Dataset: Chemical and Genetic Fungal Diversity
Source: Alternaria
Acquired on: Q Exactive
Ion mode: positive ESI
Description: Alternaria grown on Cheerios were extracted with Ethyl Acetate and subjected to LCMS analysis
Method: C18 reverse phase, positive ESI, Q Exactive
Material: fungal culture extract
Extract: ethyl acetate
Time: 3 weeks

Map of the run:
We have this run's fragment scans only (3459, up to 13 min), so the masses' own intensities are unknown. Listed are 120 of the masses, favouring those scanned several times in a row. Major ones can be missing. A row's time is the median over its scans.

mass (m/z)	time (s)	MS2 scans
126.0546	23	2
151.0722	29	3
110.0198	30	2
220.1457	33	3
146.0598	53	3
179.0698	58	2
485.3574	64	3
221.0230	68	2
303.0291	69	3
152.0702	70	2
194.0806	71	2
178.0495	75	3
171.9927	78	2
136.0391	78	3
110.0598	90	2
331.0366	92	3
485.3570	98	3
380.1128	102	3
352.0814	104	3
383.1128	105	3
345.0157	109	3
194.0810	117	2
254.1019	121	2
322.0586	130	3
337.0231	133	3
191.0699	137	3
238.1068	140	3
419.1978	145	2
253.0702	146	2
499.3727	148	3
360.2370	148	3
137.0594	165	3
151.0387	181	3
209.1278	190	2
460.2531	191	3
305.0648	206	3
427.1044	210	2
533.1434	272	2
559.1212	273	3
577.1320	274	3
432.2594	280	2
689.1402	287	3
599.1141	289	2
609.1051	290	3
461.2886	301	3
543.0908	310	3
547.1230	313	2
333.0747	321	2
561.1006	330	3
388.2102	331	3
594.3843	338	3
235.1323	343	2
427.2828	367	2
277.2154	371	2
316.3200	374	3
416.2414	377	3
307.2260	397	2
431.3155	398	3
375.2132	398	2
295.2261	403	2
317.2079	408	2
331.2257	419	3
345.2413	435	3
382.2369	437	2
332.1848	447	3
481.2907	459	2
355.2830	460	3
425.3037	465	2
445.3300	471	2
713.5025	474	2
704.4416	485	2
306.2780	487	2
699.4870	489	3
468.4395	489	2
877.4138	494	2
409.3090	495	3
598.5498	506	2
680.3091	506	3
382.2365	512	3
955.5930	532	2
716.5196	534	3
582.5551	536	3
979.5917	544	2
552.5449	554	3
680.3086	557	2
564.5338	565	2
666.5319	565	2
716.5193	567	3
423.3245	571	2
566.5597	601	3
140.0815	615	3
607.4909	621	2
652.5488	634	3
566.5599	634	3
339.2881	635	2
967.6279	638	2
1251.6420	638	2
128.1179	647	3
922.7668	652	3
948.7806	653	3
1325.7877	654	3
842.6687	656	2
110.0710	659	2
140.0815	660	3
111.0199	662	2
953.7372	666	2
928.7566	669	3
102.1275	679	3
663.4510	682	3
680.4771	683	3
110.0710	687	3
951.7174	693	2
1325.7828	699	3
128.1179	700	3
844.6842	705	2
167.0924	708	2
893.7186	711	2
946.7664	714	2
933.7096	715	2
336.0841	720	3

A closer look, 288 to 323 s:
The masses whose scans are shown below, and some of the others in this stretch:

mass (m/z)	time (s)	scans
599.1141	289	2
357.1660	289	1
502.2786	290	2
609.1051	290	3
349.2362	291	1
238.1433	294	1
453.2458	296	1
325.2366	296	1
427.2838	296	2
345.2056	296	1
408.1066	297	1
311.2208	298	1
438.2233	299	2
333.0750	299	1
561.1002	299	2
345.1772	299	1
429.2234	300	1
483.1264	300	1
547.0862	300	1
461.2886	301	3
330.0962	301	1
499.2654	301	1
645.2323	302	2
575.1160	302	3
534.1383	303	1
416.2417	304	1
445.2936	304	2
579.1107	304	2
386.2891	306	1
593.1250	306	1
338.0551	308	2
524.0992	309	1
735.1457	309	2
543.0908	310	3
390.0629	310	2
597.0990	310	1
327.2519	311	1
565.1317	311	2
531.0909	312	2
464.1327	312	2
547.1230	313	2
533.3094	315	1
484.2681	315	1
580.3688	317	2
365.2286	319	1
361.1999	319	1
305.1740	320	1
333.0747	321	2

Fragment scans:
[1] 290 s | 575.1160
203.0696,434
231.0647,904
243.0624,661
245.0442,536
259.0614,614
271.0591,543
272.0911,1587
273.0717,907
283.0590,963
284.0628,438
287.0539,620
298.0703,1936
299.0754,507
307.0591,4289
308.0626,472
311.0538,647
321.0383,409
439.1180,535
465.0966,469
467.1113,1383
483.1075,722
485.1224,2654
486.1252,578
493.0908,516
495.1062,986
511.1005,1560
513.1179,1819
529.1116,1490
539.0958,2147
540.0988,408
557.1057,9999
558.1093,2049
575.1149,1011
C30H23O12+; most likely C30H22O12 as [M+H]+. No structure assigned.
Peak formulas, by exact mass: m/z 203.0696 C12H11O3+ | m/z 231.0647 C13H11O4+ | m/z 245.0442 C13H9O5+ | m/z 271.0591 C15H11O5+ | m/z 283.0590 C16H11O5+ | m/z 287.0539 C15H11O6+ | m/z 307.0591 C18H11O5+ | m/z 311.0538 C17H11O6+ | m/z 439.1180 C27H19O6+ | m/z 465.0966 C28H17O7+ | m/z 467.1113 C28H19O7+ | m/z 483.1075 C28H19O8+ | m/z 485.1224 C28H21O8+ | m/z 493.0908 C29H17O8+ | m/z 495.1062 C29H19O8+ | m/z 511.1005 C29H19O9+ | m/z 513.1179 C29H21O9+ | m/z 529.1116 C29H21O10+ | m/z 539.0958 C30H19O10+ | m/z 557.1057 C30H21O11+ | m/z 575.1149 C30H23O12+ (precursor)

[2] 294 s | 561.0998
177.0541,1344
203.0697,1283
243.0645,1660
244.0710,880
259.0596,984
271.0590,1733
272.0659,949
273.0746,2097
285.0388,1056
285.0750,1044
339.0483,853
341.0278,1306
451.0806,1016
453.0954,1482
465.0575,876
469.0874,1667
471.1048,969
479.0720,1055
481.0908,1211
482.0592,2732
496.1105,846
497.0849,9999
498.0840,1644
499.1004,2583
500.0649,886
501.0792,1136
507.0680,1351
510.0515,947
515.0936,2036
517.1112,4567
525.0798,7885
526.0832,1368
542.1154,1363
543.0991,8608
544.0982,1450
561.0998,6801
C29H21O12+; most likely C29H20O12 as [M+H]+. No structure assigned.
Peak formulas, by exact mass: m/z 177.0541 C10H9O3+ | m/z 203.0697 C12H11O3+ | m/z 243.0645 C14H11O4+ | m/z 259.0596 C14H11O5+ | m/z 271.0590 C15H11O5+ | m/z 273.0746 C15H13O5+ | m/z 285.0388 C15H9O6+ | m/z 285.0750 C16H13O5+ | m/z 339.0483 C18H11O7+ | m/z 341.0278 C17H9O8+ | m/z 451.0806 C27H15O7+ | m/z 453.0954 C27H17O7+ | m/z 471.1048 C27H19O8+ | m/z 481.0908 C28H17O8+ | m/z 497.0849 C28H17O9+ | m/z 499.1004 C28H19O9+ | m/z 501.0792 C27H17O10+ | m/z 507.0680 C29H15O9+ | m/z 517.1112 C28H21O10+ | m/z 525.0798 C29H17O10+ | m/z 544.0982 C29H20O11+• | m/z 561.0998 C29H21O12+ (precursor)

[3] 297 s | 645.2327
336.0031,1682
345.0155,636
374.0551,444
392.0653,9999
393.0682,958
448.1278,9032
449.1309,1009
Ion formula probably C33H39O13+. What was isolated is the M+2 isotope of that ion.

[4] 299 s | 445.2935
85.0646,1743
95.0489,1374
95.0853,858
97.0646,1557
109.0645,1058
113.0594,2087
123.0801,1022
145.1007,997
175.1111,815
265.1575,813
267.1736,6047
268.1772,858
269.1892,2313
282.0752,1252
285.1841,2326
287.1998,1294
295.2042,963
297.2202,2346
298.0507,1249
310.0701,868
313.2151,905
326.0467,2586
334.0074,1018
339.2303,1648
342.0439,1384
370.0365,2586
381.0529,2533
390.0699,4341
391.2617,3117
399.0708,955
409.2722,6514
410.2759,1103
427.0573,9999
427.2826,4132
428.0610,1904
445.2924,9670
C27H41O5+; most likely C27H40O5 as [M+H]+. No structure assigned.
Peak formulas, by exact mass: m/z 85.0646 C5H9O+ | m/z 95.0489 C6H7O+ | m/z 95.0853 C7H11+ | m/z 97.0646 C6H9O+ | m/z 109.0645 C7H9O+ | m/z 113.0594 C6H9O2+ | m/z 123.0801 C8H11O+ | m/z 145.1007 C11H13+ | m/z 175.1111 C12H15O+ | m/z 267.1736 C19H23O+ | m/z 269.1892 C19H25O+ | m/z 285.1841 C19H25O2+ | m/z 287.1998 C19H27O2+ | m/z 295.2042 C21H27O+ | m/z 297.2202 C21H29O+ | m/z 313.2151 C21H29O2+ | m/z 339.2303 C23H31O2+ | m/z 391.2617 C27H35O2+ | m/z 409.2722 C27H37O3+ | m/z 427.2826 C27H39O4+ | m/z 445.2924 C27H41O5+ (precursor)

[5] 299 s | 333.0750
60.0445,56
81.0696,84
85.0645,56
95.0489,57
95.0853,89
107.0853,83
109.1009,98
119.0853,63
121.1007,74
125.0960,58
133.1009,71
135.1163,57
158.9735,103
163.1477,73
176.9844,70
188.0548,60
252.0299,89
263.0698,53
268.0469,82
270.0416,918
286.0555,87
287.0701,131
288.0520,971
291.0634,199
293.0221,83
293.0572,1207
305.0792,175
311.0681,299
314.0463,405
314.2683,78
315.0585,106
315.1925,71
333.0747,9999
Ion formula probably C20H13O5+. This scan alone may not settle the call.

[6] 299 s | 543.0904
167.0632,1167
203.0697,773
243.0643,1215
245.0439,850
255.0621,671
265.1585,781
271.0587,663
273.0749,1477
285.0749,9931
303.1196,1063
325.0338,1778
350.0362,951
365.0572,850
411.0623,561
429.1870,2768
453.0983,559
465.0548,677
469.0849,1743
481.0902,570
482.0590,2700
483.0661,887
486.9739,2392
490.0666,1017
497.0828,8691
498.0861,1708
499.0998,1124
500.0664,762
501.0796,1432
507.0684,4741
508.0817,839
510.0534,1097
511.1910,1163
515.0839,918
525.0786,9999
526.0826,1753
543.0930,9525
C29H19O11+; most likely C29H18O11 as [M+H]+. No structure assigned.

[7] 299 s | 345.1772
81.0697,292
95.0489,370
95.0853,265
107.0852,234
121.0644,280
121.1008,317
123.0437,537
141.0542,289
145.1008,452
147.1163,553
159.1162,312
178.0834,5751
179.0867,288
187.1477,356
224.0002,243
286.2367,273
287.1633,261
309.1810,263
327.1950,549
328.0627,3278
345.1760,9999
Ion formula probably C17H26N2NaO4+. This ion alone may not settle the call.
Peak formulas, by exact mass: m/z 81.0697 C6H9+ | m/z 95.0489 C6H7O+ | m/z 95.0853 C7H11+ | m/z 107.0852 C8H11+ | m/z 121.0644 C8H9O+ | m/z 121.1008 C9H13+ | m/z 123.0437 C7H7O2+ | m/z 141.0542 C7H9O3+ | m/z 145.1008 C11H13+ | m/z 147.1163 C11H15+ | m/z 159.1162 C12H15+ | m/z 178.0834 C8H13NNaO2+ | m/z 187.1477 C14H19+ | m/z 309.1810 C16H25N2O4+ | m/z 345.1760 C17H26N2NaO4+ (precursor)

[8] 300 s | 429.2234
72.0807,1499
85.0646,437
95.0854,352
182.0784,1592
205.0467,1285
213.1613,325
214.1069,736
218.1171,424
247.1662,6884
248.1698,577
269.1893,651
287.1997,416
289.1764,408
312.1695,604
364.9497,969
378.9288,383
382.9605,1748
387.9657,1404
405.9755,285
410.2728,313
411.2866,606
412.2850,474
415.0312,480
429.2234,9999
C23H34NaO6+; most likely C23H34O6 as [M+Na]+. No structure assigned.
Peak formulas, by exact mass: m/z 85.0646 C5H9O+ | m/z 95.0854 C7H11+ | m/z 205.0467 C9H10NaO4+ | m/z 247.1662 C14H24NaO2+ | m/z 269.1893 C19H25O+ | m/z 287.1997 C19H27O2+ | m/z 289.1764 C16H26NaO3+ | m/z 429.2234 C23H34NaO6+ (precursor)

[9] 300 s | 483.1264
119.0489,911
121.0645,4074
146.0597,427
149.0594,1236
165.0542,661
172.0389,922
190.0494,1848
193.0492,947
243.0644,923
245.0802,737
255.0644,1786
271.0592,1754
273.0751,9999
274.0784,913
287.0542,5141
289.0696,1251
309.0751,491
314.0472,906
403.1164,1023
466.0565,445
Low-mass fragments fit 121.0645 C8H9O+. Candidate ion formulas, none certain: C17H27N2O12S+ 0.11.

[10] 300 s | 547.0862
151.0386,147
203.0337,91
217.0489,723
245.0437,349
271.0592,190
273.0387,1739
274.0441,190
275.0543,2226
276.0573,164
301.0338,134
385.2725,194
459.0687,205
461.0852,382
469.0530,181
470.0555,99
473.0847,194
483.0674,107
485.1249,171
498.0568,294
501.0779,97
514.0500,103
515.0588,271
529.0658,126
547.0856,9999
C28H19O12+; most likely C28H18O12 as [M+H]+. No structure assigned.
Peak formulas, by exact mass: m/z 151.0386 C8H7O3+ | m/z 203.0337 C11H7O4+ | m/z 217.0489 C12H9O4+ | m/z 245.0437 C13H9O5+ | m/z 271.0592 C15H11O5+ | m/z 273.0387 C14H9O6+ | m/z 275.0543 C14H11O6+ | m/z 301.0338 C15H9O7+ | m/z 459.0687 C25H15O9+ | m/z 461.0852 C25H17O9+ | m/z 473.0847 C26H17O9+ | m/z 498.0568 C27H14O10+• | m/z 515.0588 C27H15O11+ | m/z 547.0856 C28H19O12+ (precursor)

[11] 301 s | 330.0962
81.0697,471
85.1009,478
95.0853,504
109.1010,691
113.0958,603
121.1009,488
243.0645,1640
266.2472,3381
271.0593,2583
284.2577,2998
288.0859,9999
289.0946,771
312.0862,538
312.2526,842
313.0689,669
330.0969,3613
C17H16NO6+; most likely C17H15NO6 as [M+H]+. No structure assigned.
Peak formulas, by exact mass: m/z 81.0697 C6H9+ | m/z 95.0853 C7H11+ | m/z 243.0645 C14H11O4+ | m/z 271.0593 C15H11O5+ | m/z 288.0859 C15H14NO5+ | m/z 312.0862 C17H14NO5+ | m/z 313.0689 C17H13O6+ | m/z 330.0969 C17H16NO6+ (precursor)

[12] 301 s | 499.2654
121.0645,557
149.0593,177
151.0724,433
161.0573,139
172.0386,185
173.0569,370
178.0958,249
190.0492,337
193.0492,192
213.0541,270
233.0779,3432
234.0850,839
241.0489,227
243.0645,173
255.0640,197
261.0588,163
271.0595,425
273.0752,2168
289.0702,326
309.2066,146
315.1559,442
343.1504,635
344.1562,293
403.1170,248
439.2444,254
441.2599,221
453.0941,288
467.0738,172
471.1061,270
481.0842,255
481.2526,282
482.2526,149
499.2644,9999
Ion formula probably C27H40NaO7+.
Peak formulas, by exact mass: m/z 121.0645 C8H9O+ | m/z 149.0593 C9H9O2+ | m/z 151.0724 C7H12NaO2+ | m/z 161.0573 C8H10NaO2+ | m/z 173.0569 C9H10NaO2+ | m/z 193.0492 C10H9O4+ | m/z 213.0541 C13H9O3+ | m/z 233.0779 C11H14NaO4+ | m/z 234.0850 C11H15NaO4+• | m/z 241.0489 C14H9O4+ | m/z 243.0645 C14H11O4+ | m/z 255.0640 C15H11O4+ | m/z 271.0595 C15H11O5+ | m/z 273.0752 C15H13O5+ | m/z 289.0702 C15H13O6+ | m/z 315.1559 C17H24NaO4+ | m/z 343.1504 C18H24NaO5+ | m/z 439.2444 C25H36NaO5+ | m/z 441.2599 C25H38NaO5+ | m/z 499.2644 C27H40NaO7+ (precursor)

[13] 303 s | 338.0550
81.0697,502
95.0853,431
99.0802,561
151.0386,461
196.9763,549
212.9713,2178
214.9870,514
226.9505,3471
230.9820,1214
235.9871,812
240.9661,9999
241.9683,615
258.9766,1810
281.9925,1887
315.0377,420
Likely inorganic or metal-containing ion.

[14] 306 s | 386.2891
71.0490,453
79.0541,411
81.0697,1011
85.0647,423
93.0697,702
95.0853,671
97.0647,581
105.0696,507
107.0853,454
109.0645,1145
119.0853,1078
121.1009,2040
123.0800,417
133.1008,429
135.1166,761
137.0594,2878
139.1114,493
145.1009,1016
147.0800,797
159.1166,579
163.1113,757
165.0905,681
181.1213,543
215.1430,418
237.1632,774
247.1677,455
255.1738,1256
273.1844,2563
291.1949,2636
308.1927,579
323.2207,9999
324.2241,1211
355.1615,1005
Ion formula probably C21H40NO5+.
Chance of each structure for C21H36O5 [M+NH4]+: Carboprost, CCCCCC(C)(O)C=CC1C(O)CC(O)C1CC=CCCCC(=O)O 23% | Beta-Cortol, CC12CCC(O)CC1CCC1C2C(O)CC2(C)C1CCC2(O)C(O)CO 3% | something else 74%
Peak formulas, by exact mass: m/z 71.0490 C4H7O+ | m/z 79.0541 C6H7+ | m/z 81.0697 C6H9+ | m/z 85.0647 C5H9O+ | m/z 93.0697 C7H9+ | m/z 95.0853 C7H11+ | m/z 97.0647 C6H9O+ | m/z 105.0696 C8H9+ | m/z 107.0853 C8H11+ | m/z 109.0645 C7H9O+ | m/z 119.0853 C9H11+ | m/z 121.1009 C9H13+ | m/z 123.0800 C8H11O+ | m/z 133.1008 C10H13+ | m/z 135.1166 C10H15+ | m/z 137.0594 C8H9O2+ | m/z 139.1114 C9H15O+ | m/z 145.1009 C11H13+ | m/z 147.0800 C10H11O+ | m/z 159.1166 C12H15+ | m/z 163.1113 C11H15O+ | m/z 165.0905 C10H13O2+ | m/z 181.1213 C11H17O2+ | m/z 255.1738 C18H23O+ | m/z 273.1844 C18H25O2+ | m/z 291.1949 C18H27O3+ | m/z 323.2207 C19H31O4+

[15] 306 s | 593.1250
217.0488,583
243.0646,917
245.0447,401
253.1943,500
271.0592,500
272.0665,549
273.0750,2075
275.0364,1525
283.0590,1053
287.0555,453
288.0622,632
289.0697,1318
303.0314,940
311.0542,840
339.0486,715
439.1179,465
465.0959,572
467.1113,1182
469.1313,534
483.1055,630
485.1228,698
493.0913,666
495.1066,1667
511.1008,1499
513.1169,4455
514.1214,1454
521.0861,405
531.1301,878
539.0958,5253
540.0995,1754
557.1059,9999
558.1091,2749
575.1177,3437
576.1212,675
C30H25O13+; most likely C30H24O13 as [M+H]+. No structure assigned.
Peak formulas, by exact mass: m/z 217.0488 C12H9O4+ | m/z 243.0646 C14H11O4+ | m/z 245.0447 C13H9O5+ | m/z 271.0592 C15H11O5+ | m/z 273.0750 C15H13O5+ | m/z 283.0590 C16H11O5+ | m/z 289.0697 C15H13O6+ | m/z 311.0542 C17H11O6+ | m/z 339.0486 C18H11O7+ | m/z 439.1179 C27H19O6+ | m/z 465.0959 C28H17O7+ | m/z 467.1113 C28H19O7+ | m/z 483.1055 C28H19O8+ | m/z 485.1228 C28H21O8+ | m/z 493.0913 C29H17O8+ | m/z 495.1066 C29H19O8+ | m/z 511.1008 C29H19O9+ | m/z 513.1169 C29H21O9+ | m/z 521.0861 C30H17O9+ | m/z 539.0958 C30H19O10+ | m/z 557.1059 C30H21O11+ | m/z 575.1177 C30H23O12+

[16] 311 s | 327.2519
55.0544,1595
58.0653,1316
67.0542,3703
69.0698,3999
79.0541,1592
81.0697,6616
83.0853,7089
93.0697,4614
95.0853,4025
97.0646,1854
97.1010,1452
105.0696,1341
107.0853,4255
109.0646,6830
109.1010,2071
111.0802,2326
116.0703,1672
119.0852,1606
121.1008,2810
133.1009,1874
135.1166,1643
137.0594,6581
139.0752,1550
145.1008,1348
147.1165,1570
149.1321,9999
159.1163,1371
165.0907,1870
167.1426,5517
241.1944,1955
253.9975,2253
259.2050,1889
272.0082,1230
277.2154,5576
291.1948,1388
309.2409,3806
Neutral losses: H2O to 309.2409. Low-mass fragments fit 167.1426 C11H19O+, 149.1321 C11H17+, 139.0752 C8H11O2+, 135.1166 C10H15+, 121.1008 C9H13+, 119.0852 C9H11+, 116.0703 C5H10NO2+, 111.0802 C7H11O+, 109.1010 C8H13+, 109.0646 C7H9O+, 107.0853 C8H11+, 105.0696 C8H9+, 97.1010 C7H13+, 97.0646 C6H9O+, 95.0853 C7H11+, 93.0697 C7H9+, 83.0853 C6H11+, 81.0697 C6H9+, 79.0541 C6H7+, 69.0698 C5H9+, 67.0542 C5H7+, 58.0653 C3H8N+, 55.0544 C4H7+.

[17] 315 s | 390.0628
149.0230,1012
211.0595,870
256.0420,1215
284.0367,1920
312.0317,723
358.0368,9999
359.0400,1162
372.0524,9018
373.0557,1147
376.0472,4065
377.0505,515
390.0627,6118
C18H16NO7S+; most likely C18H15NO7S as [M+H]+. No structure assigned.
Peak formulas, by exact mass: m/z 149.0230 C8H5O3+ | m/z 211.0595 C10H11O5+ | m/z 256.0420 C14H10NO2S+ | m/z 284.0367 C15H10NO3S+ | m/z 312.0317 C16H10NO4S+ | m/z 358.0368 C17H12NO6S+ | m/z 372.0524 C18H14NO6S+ | m/z 376.0472 C17H14NO7S+ | m/z 390.0627 C18H16NO7S+ (precursor)

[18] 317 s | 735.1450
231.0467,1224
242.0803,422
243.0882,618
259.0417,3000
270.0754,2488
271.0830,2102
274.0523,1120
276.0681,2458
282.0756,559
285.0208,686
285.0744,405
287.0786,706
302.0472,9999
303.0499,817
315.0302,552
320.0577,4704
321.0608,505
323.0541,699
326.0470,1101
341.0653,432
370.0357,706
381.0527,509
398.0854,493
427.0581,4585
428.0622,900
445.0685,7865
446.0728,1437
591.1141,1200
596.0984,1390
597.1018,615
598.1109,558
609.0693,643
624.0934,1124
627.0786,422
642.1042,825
Candidate ion formulas, none certain: C29H36ClN2O16S+ 0.10.

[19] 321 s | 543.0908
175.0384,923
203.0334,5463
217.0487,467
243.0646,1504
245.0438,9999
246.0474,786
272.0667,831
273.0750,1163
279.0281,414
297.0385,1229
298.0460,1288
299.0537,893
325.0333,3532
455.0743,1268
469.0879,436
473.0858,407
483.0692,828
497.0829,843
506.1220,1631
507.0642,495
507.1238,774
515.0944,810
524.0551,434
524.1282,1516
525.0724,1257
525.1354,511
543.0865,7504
Candidate ion formulas, none certain: C29H19O11+ 0.82; C21H23N2O13S+ 0.09. The first would be C29H18O11 as [M+H]+. Assuming C29H19O11+: peaks explained: 515.0944 C28H19O10+, 483.0692 C27H15O9+, 473.0858 C26H17O9+, 455.0743 C26H15O8+, 325.0333 C17H9O7+, 299.0537 C16H11O6+, 297.0385 C16H9O6+, 245.0438 C13H9O5+, 243.0646 C14H11O4+, 217.0487 C12H9O4+, 203.0334 C11H7O4+, 175.0384 C10H7O3+.

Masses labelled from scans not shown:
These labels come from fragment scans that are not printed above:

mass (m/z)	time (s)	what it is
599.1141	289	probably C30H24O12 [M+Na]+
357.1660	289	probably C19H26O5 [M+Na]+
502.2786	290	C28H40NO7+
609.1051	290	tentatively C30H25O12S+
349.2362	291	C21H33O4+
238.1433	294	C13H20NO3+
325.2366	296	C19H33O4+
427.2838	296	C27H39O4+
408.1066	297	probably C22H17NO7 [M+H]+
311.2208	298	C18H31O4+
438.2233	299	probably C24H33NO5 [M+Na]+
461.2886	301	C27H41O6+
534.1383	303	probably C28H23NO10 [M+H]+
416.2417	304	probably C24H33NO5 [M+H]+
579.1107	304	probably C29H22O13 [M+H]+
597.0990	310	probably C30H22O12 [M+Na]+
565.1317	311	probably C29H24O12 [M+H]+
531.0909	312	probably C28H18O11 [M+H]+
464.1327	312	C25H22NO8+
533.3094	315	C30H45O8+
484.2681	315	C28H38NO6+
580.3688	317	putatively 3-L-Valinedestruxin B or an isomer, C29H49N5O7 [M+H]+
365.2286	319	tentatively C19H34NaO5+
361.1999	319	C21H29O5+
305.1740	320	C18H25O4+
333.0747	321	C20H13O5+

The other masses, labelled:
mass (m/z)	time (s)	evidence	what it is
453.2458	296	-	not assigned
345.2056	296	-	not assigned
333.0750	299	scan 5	tentatively C20H13O5+
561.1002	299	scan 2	probably C29H20O12 [M+H]+
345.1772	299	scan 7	tentatively C17H26N2NaO4+
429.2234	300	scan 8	probably C23H34O6 [M+Na]+
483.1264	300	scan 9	not assigned
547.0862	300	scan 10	probably C28H18O12 [M+H]+
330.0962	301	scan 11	probably C17H15NO6 [M+H]+
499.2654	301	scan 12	tentatively C27H40NaO7+
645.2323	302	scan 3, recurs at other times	perhaps an isotope peak of C33H39O13+ (perhaps background, or a peak's tail)
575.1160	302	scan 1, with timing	probably [M+H-H2O]+ of the molecule that gives 593.1250 (C30H24O13)
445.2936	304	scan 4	probably C27H40O5 [M+H]+
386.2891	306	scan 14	tentatively C21H40NO5+
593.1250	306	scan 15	probably C30H24O13 [M+H]+
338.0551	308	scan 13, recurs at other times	probably an inorganic or metal-containing ion (perhaps background, or a peak's tail)
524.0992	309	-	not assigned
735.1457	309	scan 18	not assigned
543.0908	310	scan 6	probably C29H18O11 [M+H]+
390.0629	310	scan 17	probably C18H15NO7S [M+H]+
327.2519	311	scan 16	not assigned
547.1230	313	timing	probably [M+H-H2O]+ of the molecule that gives 565.1317 (C29H24O12)

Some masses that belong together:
- At 306 s, 2 masses probably come from one molecule, C30H24O13: 593.1250 [M+H]+ and 575.1160 [M+H-H2O]+.
- At 311 s, 2 masses probably come from one molecule, C29H24O12: 565.1317 [M+H]+ and 547.1230 [M+H-H2O]+.